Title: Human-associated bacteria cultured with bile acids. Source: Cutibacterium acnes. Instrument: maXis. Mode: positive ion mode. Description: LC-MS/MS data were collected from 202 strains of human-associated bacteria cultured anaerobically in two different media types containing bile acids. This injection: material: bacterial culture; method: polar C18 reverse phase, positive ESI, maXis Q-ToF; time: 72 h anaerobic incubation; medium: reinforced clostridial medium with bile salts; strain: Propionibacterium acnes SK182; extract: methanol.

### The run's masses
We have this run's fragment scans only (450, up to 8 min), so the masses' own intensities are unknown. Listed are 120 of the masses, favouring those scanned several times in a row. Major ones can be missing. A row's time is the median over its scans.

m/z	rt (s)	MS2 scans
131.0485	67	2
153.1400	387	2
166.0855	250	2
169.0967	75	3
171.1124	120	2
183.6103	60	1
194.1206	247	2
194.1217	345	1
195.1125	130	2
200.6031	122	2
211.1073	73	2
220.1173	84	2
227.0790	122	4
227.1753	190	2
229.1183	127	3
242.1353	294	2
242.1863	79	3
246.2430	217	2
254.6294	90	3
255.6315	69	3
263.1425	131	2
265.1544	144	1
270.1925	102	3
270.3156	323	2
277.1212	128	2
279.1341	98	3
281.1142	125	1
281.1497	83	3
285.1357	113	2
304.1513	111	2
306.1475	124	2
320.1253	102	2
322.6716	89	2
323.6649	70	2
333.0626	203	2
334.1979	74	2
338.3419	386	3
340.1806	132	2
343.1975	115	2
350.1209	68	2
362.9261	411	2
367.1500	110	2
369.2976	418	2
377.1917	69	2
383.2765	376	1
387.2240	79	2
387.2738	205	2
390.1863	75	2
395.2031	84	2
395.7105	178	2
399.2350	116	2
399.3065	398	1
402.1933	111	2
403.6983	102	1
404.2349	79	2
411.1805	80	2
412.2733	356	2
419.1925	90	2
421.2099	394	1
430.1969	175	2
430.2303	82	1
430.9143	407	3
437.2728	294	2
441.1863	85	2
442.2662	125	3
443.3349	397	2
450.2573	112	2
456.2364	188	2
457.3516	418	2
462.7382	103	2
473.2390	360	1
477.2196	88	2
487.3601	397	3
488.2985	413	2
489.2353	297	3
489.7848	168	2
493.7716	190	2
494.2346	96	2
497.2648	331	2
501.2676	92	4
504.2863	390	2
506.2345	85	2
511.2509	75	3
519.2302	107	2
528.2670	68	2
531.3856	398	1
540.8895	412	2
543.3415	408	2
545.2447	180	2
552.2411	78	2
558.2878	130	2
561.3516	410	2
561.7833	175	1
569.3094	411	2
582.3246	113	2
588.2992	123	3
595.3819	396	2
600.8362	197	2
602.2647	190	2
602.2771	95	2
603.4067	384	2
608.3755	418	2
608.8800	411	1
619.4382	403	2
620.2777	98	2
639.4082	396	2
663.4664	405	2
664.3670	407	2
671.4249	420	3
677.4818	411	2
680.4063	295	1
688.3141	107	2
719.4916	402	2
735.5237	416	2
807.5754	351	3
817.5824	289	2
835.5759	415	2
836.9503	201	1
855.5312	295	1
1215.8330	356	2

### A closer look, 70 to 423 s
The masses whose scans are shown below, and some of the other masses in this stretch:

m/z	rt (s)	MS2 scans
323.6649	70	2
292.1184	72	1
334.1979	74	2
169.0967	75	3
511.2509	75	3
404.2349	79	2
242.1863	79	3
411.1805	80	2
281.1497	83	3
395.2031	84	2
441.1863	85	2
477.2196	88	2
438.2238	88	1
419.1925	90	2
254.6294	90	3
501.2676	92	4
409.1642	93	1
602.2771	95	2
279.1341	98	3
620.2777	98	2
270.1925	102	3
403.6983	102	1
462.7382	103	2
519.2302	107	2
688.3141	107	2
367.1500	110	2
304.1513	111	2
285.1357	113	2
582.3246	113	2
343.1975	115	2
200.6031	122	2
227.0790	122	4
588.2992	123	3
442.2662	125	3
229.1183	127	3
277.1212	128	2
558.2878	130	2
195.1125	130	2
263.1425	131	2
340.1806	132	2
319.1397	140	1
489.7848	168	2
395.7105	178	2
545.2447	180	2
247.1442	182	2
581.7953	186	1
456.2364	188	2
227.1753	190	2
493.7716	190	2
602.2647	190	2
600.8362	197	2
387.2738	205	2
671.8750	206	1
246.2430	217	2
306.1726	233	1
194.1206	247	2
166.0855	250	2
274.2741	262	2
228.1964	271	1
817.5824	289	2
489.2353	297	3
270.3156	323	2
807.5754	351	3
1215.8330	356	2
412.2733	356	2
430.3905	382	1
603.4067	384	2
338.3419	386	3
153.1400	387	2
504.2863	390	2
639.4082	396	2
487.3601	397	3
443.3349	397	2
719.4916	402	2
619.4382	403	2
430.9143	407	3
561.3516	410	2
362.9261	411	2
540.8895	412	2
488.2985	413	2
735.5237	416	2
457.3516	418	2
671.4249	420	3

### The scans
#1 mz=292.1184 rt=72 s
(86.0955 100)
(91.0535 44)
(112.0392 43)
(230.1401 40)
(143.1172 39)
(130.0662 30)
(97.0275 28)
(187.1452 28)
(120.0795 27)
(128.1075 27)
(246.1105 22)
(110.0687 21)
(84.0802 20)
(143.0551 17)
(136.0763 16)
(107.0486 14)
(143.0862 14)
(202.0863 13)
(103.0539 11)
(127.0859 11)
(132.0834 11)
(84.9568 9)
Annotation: Tentative composition C15H18NO5+. This scan alone may not settle the call.
Peak assignments: 246.1105: C14H16NO3+ (loss of CH2O2); 202.0863: C12H12NO2+ (loss of C3H6O3); 120.0795: C8H10N+; 112.0392: C5H6NO2+; 107.0486: C7H7O+; 103.0539: C8H7+; 97.0275: C5H5O2+; 91.0535: C7H7+; 86.0955: C5H12N+; 84.0802: C5H10N+
Candidates for C15H17NO5 [M+H]+, with the chance of each: CCC1C(=O)OCc2c1cc1n(c2=O)CCC12OCCO2 (12%); none of these (88%)

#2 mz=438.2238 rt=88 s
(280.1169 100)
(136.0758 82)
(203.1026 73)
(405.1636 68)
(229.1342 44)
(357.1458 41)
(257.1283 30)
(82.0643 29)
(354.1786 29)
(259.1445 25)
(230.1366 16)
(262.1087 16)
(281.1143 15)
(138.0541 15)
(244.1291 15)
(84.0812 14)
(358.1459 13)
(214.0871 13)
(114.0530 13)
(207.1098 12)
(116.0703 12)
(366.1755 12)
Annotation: Tentative composition C21H32N3O7+.
Peak assignments: 366.1755: C18H26N2O6+•; 354.1786: C20H24N3O3+; 280.1169: C14H18NO5+; 259.1445: C15H19N2O2+; 257.1283: C15H17N2O2+; 244.1291: C10H18N3O4+; 203.1026: C8H15N2O4+; 138.0541: C7H8NO2+; 136.0758: C8H10NO+; 116.0703: C5H10NO2+; 84.0812: C5H10N+; 82.0643: C5H8N+

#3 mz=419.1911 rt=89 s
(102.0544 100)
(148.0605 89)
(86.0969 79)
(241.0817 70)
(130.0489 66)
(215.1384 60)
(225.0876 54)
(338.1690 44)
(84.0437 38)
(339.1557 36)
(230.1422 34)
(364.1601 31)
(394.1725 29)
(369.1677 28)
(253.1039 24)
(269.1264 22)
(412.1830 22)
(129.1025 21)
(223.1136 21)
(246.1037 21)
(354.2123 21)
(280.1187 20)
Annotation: By mass alone: 130.0489 C5H8NO3+, 129.1025 C6H13N2O+, 102.0544 C4H8NO2+, 86.0969 C5H12N+, 84.0437 C4H6NO+. Commonly read as 86.0969 (leucine or isoleucine immonium), 84.0437 (glutamate or glutamine fragment), though other structures fit. No formula scored well. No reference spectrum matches.

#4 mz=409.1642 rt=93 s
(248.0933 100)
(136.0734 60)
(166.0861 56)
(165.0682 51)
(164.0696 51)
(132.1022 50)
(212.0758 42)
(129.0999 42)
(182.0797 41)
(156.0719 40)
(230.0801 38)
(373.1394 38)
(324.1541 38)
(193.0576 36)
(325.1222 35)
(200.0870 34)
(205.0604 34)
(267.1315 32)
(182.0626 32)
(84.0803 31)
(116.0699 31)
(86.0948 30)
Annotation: By mass alone: 132.1022 C6H14NO2+, 116.0699 C5H10NO2+, 84.0803 C5H10N+. Commonly read as 84.0803 (lysine or pipecolate immonium), though other structures fit. Formula candidates: C16H29N2O8S+, score 0.12. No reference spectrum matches.

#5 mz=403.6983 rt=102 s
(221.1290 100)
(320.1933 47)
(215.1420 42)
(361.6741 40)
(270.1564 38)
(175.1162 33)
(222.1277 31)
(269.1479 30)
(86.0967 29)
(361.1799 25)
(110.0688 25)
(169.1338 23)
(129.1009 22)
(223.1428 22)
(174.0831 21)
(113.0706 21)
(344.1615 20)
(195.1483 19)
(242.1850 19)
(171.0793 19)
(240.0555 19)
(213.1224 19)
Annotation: By mass alone: 169.1338 C9H17N2O+, 113.0706 C5H9N2O+, 86.0967 C5H12N+. Commonly read as 86.0967 (leucine or isoleucine immonium), though other structures fit. No formula scored well. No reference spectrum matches.

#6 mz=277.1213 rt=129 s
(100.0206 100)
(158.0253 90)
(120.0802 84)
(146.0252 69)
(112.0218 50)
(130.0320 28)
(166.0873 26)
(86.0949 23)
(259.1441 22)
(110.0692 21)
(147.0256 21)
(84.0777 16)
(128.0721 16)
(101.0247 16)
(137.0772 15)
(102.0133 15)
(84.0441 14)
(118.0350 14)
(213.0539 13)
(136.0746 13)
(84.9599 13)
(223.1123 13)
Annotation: By mass alone: 120.0802 C8H10N+, 84.0441 C4H6NO+. Commonly read as 120.0802 (phenylalanine immonium), though other structures fit. No formula scored well. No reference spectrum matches.

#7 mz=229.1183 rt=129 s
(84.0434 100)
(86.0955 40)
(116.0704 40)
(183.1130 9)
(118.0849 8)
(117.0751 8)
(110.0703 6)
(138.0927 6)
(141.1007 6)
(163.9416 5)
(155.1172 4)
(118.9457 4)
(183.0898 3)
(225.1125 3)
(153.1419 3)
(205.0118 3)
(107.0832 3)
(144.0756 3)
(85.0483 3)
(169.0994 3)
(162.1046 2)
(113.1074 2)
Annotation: Likely formula C10H16N2O4 ([M+H]+, ion C10H17N2O4+). Class: Carboxylic acids and derivatives.
Peak assignments: 183.1130: C9H15N2O2+ (loss of CH2O2); 118.0849: C5H12NO2+; 116.0704: C5H10NO2+; 86.0955: C5H12N+; 84.0434: C4H6NO+

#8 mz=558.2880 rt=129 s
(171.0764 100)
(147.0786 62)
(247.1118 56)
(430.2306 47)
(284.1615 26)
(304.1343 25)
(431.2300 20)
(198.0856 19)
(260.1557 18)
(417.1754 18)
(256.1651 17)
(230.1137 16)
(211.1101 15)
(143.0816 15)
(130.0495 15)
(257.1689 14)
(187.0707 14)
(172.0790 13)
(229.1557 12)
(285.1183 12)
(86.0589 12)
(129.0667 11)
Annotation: Likely formula C23H39N7O9 ([M+H]+, ion C23H40N7O9+). This scan alone may not settle the call.
Peak assignments: 417.1754: C20H25N4O6+; 284.1615: C14H18N7+; 256.1651: C12H22N3O3+; 247.1118: C18H15O+; 229.1557: C14H19N3+•; 211.1101: C15H15O+; 187.0707: C7H11N2O4+; 171.0764: C7H11N2O3+; 147.0786: C8H9N3+•; 143.0816: C6H11N2O2+; 130.0495: C5H8NO3+; 86.0589: C4H8NO+

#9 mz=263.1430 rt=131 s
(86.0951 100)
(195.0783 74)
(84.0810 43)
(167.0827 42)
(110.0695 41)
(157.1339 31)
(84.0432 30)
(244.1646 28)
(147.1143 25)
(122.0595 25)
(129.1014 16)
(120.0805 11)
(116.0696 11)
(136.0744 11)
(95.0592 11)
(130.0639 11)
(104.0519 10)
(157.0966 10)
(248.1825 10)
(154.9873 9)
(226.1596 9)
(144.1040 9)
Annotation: Likely formula C11H22N2O3S ([M+H]+, ion C11H23N2O3S+). Class: Carboxylic acids and derivatives. This scan alone may not settle the call.
Peak assignments: 195.0783: C6H15N2O3S+ (loss of C5H8); 157.1339: C8H17N2O+; 157.0966: C7H13N2O2+; 136.0744: C8H10NO+; 130.0639: C9H8N+; 129.1014: C6H13N2O+; 122.0595: C7H8NO+; 120.0805: C8H10N+; 116.0696: C5H10NO2+; 104.0519: C4H10NS+; 95.0592: C5H7N2+; 86.0951: C5H12N+; 84.0810: C5H10N+; 84.0432: C4H6NO+
Candidates for C11H22N2O3S [M+H]+, with the chance of each: Leu-met, CSCCC(NC(=O)C(N)CC(C)C)C(=O)O (15%); H-Ile-Met-OH, CCC(C)C(N)C(=O)NC(CCSC)C(=O)O (5%); none of these (80%)

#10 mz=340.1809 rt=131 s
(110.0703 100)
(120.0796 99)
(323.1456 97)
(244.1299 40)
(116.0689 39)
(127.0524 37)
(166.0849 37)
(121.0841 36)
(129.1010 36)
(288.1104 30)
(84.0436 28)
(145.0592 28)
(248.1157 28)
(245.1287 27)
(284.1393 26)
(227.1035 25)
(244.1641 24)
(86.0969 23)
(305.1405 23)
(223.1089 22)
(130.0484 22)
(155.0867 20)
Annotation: By mass alone: 120.0796 C8H10N+, 110.0703 C5H8N3+, 86.0969 C5H12N+, 84.0436 C4H6NO+. Commonly read as 120.0796 (phenylalanine immonium), 110.0703 (histidine immonium), 86.0969 (leucine or isoleucine immonium), though other structures fit. No formula scored well. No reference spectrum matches.

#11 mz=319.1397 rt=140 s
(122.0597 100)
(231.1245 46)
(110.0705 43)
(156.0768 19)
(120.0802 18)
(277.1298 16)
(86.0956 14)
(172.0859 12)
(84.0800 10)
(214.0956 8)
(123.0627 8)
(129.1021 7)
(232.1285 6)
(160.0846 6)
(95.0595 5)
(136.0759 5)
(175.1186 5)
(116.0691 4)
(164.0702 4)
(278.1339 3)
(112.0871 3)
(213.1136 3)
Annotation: Likely formula C15H18N4O4 ([M+H]+, ion C15H19N4O4+). Class: Carboxylic acids and derivatives.
Peak assignments: 214.0956: C12H12N3O+; 172.0859: C10H10N3+; 164.0702: C9H10NO2+; 156.0768: C6H10N3O2+; 136.0759: C8H10NO+; 129.1021: C6H13N2O+; 122.0597: C7H8NO+; 120.0802: C8H10N+; 110.0705: C5H8N3+; 95.0595: C5H7N2+; 86.0956: C5H12N+; 84.0800: C5H10N+

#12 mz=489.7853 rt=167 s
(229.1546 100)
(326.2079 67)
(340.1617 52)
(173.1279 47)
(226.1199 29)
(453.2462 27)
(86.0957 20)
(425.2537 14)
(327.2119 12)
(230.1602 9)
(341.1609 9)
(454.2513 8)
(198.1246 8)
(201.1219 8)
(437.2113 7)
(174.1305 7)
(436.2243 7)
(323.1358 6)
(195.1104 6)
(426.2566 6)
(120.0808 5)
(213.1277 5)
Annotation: By mass alone: 120.0808 C8H10N+, 86.0957 C5H12N+. Commonly read as 86.0957 (leucine or isoleucine immonium), though other structures fit. No formula scored well. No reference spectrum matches.

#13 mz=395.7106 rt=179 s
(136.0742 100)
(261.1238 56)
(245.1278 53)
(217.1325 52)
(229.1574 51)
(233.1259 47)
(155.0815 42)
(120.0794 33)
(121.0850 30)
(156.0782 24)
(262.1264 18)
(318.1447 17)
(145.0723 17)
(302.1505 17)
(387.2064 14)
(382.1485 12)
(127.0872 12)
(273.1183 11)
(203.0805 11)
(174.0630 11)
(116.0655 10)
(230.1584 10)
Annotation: By mass alone: 121.0850 C5H13O3+, 120.0794 C8H10N+. Commonly read as 120.0794 (phenylalanine immonium), though other structures fit. No formula scored well. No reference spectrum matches.

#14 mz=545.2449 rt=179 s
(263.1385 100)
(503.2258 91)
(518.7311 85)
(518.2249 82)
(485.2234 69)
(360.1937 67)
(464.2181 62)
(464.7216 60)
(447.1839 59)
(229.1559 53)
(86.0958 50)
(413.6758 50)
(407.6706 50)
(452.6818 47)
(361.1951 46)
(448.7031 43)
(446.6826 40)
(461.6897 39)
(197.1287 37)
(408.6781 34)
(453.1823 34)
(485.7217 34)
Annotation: Losses from the precursor: C2H4O2 to 485.2234. By mass alone: 86.0958 C5H12N+. Commonly read as 86.0958 (leucine or isoleucine immonium), though other structures fit. No formula scored well. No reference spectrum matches.

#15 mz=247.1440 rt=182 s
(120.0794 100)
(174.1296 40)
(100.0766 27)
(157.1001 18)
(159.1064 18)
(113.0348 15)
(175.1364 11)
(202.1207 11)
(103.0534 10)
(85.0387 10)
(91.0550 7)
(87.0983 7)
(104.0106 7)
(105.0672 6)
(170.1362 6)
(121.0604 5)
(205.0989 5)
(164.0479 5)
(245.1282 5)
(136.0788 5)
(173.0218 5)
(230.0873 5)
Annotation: Tentative composition C14H19N2O2+.
Peak assignments: 202.1207: C13H16NO+ (loss of CH3NO); 157.1001: C12H13+ (loss of C2H6N2O2); 120.0794: C8H10N+; 113.0348: C4H5N2O2+; 103.0534: C8H7+; 85.0387: C3H5N2O+

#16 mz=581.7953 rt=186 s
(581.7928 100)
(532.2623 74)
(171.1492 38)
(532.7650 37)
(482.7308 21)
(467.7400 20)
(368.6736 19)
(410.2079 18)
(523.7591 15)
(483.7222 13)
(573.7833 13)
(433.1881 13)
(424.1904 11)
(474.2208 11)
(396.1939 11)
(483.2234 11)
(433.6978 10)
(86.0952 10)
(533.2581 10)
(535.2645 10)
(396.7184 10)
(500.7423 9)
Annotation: By mass alone: 171.1492 C9H19N2O+, 86.0952 C5H12N+. No formula scored well. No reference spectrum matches.

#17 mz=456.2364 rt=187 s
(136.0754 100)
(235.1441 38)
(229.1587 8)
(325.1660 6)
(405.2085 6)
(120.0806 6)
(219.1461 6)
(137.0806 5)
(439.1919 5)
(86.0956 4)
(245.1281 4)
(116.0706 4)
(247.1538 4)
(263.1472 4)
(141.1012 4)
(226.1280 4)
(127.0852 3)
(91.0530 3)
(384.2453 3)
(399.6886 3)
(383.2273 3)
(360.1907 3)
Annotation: By mass alone: 136.0754 C8H10NO+, 120.0806 C8H10N+. Commonly read as 136.0754 (tyrosine immonium), though other structures fit. No formula scored well. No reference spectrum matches.

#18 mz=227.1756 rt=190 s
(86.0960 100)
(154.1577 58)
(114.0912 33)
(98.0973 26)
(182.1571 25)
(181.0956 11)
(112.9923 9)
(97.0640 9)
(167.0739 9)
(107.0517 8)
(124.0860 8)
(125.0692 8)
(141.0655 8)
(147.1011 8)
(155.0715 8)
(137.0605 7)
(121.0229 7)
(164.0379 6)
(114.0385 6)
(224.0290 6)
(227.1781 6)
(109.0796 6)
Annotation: Composition C12H23N2O2+; not identified further. This scan alone may not settle the call.
Peak assignments: 154.1577: C10H20N+ (loss of C2H3NO2); 141.0655: C6H9N2O2+ (loss of C6H14); 114.0912: C6H12NO+; 97.0640: C6H9O+; 86.0960: C5H12N+
Candidates, with the chance of each: Cyclo(L-leucyl-leucyl), CC(C)CC1NC(=O)C(CC(C)C)NC1=O as [M+H]+ (13%); Leucylleucine, CC(C)CC(N)C(=O)NC(CC(C)C)C(=O)O as [M+H-H2O]+ (4%); Cyclo-(Leu-Ile), CCC(C)C1N=C(O)C(CC(C)C)N=C1O as [M+H]+ (4%); none of these (79%)

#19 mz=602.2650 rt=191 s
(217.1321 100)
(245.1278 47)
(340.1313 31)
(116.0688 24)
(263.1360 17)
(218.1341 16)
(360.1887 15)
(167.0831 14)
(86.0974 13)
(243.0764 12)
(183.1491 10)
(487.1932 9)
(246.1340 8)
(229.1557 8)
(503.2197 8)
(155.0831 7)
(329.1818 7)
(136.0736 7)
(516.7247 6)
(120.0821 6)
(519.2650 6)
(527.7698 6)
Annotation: Likely formula C29H39N5O7S ([M+H]+, ion C29H40N5O7S+). This scan alone may not settle the call.
Peak assignments: 503.2197: C26H35N2O6S+ (loss of C3H5N3O); 487.1932: C27H27N4O5+; 340.1313: C15H22N3O4S+; 329.1818: C14H25N4O5+; 245.1278: C14H17N2O2+; 243.0764: C13H11N2O3+; 217.1321: C13H17N2O+; 183.1491: C10H19N2O+
Candidates for C29H39N5O7S [M+H]+, with the chance of each: CSCCC(NC(=O)C1CCC(=O)N1)C(=O)N1CCCC1C(=O)NC(Cc1ccccc1)C(=O)N1CCCC1C(=O)O (in silico) (18%); none of these (82%)

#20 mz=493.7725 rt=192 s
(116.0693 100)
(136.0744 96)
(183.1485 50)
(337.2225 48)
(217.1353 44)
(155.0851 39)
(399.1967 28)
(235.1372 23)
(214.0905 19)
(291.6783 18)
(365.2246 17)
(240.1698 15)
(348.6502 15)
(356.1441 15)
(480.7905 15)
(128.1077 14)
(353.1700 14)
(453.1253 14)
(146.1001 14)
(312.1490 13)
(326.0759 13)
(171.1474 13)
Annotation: By mass alone: 155.0851 C12H11+, 116.0693 C5H10NO2+. No formula scored well. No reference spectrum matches.

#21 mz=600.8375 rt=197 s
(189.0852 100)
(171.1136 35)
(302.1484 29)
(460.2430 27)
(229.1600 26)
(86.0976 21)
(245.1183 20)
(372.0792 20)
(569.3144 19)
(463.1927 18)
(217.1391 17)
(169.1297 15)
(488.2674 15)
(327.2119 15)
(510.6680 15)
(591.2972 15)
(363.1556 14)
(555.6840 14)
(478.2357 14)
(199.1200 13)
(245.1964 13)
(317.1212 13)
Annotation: No formula scored well. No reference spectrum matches.

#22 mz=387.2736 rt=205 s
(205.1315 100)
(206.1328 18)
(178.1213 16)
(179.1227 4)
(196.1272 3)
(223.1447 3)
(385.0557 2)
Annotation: Tentative composition C20H36N4NaO2+. This scan alone may not settle the call.
Peak assignments: 178.1213: C11H16NO+

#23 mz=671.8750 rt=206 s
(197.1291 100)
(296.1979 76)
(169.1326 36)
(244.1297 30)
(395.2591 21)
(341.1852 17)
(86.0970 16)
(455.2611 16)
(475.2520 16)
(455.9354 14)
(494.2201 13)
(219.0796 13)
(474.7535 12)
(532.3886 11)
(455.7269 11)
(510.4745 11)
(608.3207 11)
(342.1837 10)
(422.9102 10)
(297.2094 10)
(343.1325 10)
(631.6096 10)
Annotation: By mass alone: 86.0970 C5H12N+. Commonly read as 86.0970 (leucine or isoleucine immonium), though other structures fit. No formula scored well. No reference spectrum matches.

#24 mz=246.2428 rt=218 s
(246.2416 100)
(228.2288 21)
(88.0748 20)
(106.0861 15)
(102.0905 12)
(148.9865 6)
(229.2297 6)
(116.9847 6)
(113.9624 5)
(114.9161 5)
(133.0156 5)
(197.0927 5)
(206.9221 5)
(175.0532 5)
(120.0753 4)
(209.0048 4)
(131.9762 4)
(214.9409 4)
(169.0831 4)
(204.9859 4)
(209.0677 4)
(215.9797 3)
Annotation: Composition C14H32NO2+; not identified further.

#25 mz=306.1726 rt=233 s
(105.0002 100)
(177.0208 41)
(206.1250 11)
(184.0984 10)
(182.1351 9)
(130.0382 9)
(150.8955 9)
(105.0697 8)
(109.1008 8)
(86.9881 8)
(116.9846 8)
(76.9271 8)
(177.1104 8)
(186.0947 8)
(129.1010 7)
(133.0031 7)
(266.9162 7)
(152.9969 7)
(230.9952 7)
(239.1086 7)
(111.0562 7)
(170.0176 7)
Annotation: Tentative composition C14H28NO4S+. This scan alone may not settle the call.
Peak assignments: 239.1086: C13H19O2S+; 186.0947: C9H16NOS+; 177.0208: C6H9O4S+; 109.1008: C8H13+; 105.0697: C8H9+; 105.0002: C3H5O2S+

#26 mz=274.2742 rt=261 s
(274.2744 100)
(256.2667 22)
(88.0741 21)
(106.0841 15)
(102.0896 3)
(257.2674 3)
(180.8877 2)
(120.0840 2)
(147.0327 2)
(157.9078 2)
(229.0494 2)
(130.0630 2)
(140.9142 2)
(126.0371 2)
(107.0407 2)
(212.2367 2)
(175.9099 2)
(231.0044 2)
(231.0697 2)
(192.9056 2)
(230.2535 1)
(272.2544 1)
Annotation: Composition C16H36NO2+; not identified further.

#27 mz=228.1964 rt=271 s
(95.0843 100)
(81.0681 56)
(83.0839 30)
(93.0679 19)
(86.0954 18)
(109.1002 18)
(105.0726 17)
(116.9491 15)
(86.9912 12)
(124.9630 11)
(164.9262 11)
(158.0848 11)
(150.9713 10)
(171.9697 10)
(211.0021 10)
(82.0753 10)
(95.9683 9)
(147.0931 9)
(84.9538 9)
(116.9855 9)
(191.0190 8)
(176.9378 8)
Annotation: Composition C13H26NO2+; not identified further. Some main peaks are unassigned, so the spectrum may be mixed.

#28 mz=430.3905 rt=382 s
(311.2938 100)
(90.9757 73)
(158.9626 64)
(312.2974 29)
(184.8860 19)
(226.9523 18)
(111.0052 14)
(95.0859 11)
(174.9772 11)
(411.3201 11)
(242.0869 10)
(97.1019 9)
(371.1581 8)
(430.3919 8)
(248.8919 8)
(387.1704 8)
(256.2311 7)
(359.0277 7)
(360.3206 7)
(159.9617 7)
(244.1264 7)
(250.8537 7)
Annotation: Composition C25H52NO4+; not identified further. This scan alone may not settle the call. Some main peaks are unassigned, so the spectrum may be mixed.

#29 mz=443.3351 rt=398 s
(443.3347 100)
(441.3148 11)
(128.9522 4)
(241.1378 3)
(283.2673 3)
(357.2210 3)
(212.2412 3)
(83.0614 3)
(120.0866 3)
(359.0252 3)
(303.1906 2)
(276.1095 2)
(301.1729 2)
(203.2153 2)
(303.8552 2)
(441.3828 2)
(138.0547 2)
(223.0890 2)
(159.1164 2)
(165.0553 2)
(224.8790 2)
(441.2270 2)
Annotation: By mass alone: 159.1164 C12H15+, 138.0547 C7H8NO2+. No formula scored well. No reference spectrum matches.

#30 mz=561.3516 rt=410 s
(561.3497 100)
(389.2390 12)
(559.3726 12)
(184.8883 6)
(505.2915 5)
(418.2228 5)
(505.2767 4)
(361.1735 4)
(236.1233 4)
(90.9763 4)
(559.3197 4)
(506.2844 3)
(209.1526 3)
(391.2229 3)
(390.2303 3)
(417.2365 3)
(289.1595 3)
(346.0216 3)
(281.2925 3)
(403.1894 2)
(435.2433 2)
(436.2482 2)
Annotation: Tentative composition C29H50N2NaO7+. This scan alone may not settle the call.

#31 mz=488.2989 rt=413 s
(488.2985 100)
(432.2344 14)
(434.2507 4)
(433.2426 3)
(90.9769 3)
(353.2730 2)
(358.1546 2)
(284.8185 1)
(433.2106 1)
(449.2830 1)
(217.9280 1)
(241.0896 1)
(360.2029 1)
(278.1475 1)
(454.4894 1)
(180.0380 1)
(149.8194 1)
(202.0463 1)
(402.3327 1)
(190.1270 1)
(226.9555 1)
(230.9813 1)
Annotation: Tentative composition C26H43NNaO6+.
Peak assignments: 488.2985: precursor; 449.2830: C24H42NaO6+ (loss of C2HN); 433.2426: C22H36NNaO6+•; 432.2344: C22H35NNaO6+ (loss of C4H8); 202.0463: C9H9NNaO3+

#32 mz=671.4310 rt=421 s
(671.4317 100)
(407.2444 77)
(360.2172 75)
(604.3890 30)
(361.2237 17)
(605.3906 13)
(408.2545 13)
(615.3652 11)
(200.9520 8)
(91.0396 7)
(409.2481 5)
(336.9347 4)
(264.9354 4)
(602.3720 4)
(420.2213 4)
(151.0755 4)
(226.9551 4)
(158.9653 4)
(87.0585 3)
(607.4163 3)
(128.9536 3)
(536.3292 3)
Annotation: Losses from the precursor: C4H8 to 615.3652. By mass alone: 91.0396 C3H7O3+. No formula scored well. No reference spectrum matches.

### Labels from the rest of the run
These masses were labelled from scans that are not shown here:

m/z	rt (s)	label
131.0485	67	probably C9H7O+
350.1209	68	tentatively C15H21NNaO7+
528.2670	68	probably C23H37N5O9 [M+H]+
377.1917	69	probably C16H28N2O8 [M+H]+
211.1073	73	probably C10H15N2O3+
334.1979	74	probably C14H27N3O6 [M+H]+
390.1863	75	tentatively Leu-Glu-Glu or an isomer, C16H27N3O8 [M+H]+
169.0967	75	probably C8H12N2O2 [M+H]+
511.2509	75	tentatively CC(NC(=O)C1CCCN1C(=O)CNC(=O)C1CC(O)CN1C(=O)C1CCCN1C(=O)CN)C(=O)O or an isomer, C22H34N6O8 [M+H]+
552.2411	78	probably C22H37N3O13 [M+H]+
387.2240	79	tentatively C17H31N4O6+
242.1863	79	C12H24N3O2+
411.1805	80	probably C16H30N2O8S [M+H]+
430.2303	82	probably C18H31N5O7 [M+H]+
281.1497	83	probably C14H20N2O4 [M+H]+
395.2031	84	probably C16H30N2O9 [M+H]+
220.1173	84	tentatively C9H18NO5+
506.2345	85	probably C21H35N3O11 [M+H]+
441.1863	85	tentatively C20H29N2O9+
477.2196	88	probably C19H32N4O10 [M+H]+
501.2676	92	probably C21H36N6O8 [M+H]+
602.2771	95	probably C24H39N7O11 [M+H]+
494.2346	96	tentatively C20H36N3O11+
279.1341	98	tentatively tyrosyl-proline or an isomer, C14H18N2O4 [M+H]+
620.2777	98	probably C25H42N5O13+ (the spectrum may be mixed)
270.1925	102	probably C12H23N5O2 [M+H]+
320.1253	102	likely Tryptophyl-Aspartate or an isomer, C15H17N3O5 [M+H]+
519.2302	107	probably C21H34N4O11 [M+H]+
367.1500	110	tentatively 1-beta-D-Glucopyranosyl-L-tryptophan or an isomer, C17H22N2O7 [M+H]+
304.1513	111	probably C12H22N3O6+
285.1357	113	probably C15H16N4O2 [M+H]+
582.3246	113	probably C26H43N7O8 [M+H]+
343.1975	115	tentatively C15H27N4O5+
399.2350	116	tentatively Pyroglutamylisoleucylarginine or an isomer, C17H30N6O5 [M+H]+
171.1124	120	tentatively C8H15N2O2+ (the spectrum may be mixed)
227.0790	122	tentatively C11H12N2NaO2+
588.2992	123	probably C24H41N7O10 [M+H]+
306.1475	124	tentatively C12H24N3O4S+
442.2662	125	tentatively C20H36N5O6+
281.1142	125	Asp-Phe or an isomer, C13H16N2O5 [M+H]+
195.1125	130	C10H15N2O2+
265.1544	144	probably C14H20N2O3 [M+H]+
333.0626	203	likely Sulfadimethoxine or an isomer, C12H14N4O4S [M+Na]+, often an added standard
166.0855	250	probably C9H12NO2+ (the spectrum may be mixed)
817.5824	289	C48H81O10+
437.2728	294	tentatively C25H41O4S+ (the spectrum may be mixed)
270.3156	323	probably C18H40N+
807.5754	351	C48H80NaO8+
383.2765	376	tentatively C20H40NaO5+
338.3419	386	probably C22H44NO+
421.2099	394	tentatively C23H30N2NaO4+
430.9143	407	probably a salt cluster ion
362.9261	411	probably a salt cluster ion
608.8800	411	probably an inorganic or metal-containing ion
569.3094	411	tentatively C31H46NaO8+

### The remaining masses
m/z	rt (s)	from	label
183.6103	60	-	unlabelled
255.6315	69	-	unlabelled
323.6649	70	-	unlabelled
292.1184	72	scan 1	tentatively C15H18NO5+
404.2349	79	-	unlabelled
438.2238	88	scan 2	tentatively C21H32N3O7+
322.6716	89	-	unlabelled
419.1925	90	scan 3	unlabelled
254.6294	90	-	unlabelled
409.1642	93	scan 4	unlabelled
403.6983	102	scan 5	unlabelled
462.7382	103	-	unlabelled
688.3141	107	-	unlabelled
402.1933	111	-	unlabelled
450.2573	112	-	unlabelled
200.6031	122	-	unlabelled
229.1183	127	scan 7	probably C10H16N2O4 [M+H]+
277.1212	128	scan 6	unlabelled
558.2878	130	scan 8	probably C23H39N7O9 [M+H]+
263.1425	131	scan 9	probably C11H22N2O3S [M+H]+
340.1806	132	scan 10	unlabelled
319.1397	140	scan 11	probably C15H18N4O4 [M+H]+
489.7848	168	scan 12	unlabelled
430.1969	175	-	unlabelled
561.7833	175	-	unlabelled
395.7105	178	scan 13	unlabelled
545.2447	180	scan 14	unlabelled
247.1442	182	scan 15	tentatively C14H19N2O2+
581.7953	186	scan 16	unlabelled
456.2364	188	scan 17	unlabelled
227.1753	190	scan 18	probably C12H23N2O2+
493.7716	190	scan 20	unlabelled
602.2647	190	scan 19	probably C29H39N5O7S [M+H]+
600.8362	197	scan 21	unlabelled
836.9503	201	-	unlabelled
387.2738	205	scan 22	tentatively C20H36N4NaO2+
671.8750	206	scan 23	unlabelled
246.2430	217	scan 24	probably C14H32NO2+
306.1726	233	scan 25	tentatively C14H28NO4S+
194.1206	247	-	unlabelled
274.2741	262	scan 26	probably C16H36NO2+
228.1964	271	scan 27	probably C13H26NO2+ (the spectrum may be mixed)
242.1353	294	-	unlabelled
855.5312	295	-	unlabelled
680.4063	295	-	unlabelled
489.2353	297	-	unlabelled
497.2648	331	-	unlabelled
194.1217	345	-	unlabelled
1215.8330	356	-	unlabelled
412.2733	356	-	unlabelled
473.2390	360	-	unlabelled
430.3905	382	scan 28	probably C25H52NO4+ (the spectrum may be mixed)
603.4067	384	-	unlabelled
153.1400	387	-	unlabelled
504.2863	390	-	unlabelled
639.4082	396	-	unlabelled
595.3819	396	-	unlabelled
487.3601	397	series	probably a PEG-type polymer or detergent, one of a series 44.026 Da apart in neutral mass
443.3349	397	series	probably a PEG-type polymer or detergent, one of a series 44.026 Da apart in neutral mass
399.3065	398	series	probably a PEG-type polymer or detergent, one of a series 44.026 Da apart in neutral mass
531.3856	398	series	probably a PEG-type polymer or detergent, one of a series 44.026 Da apart in neutral mass
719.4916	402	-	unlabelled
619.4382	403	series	probably a PEG-type polymer or detergent, one of a series 44.026 Da apart in neutral mass
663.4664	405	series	probably a PEG-type polymer or detergent, one of a series 44.026 Da apart in neutral mass
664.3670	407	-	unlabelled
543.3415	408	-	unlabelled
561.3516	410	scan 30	tentatively C29H50N2NaO7+
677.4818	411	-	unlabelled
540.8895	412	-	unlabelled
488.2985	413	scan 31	tentatively C26H43NNaO6+
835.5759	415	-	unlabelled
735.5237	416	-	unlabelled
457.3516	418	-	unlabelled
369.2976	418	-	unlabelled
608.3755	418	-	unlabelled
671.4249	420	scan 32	unlabelled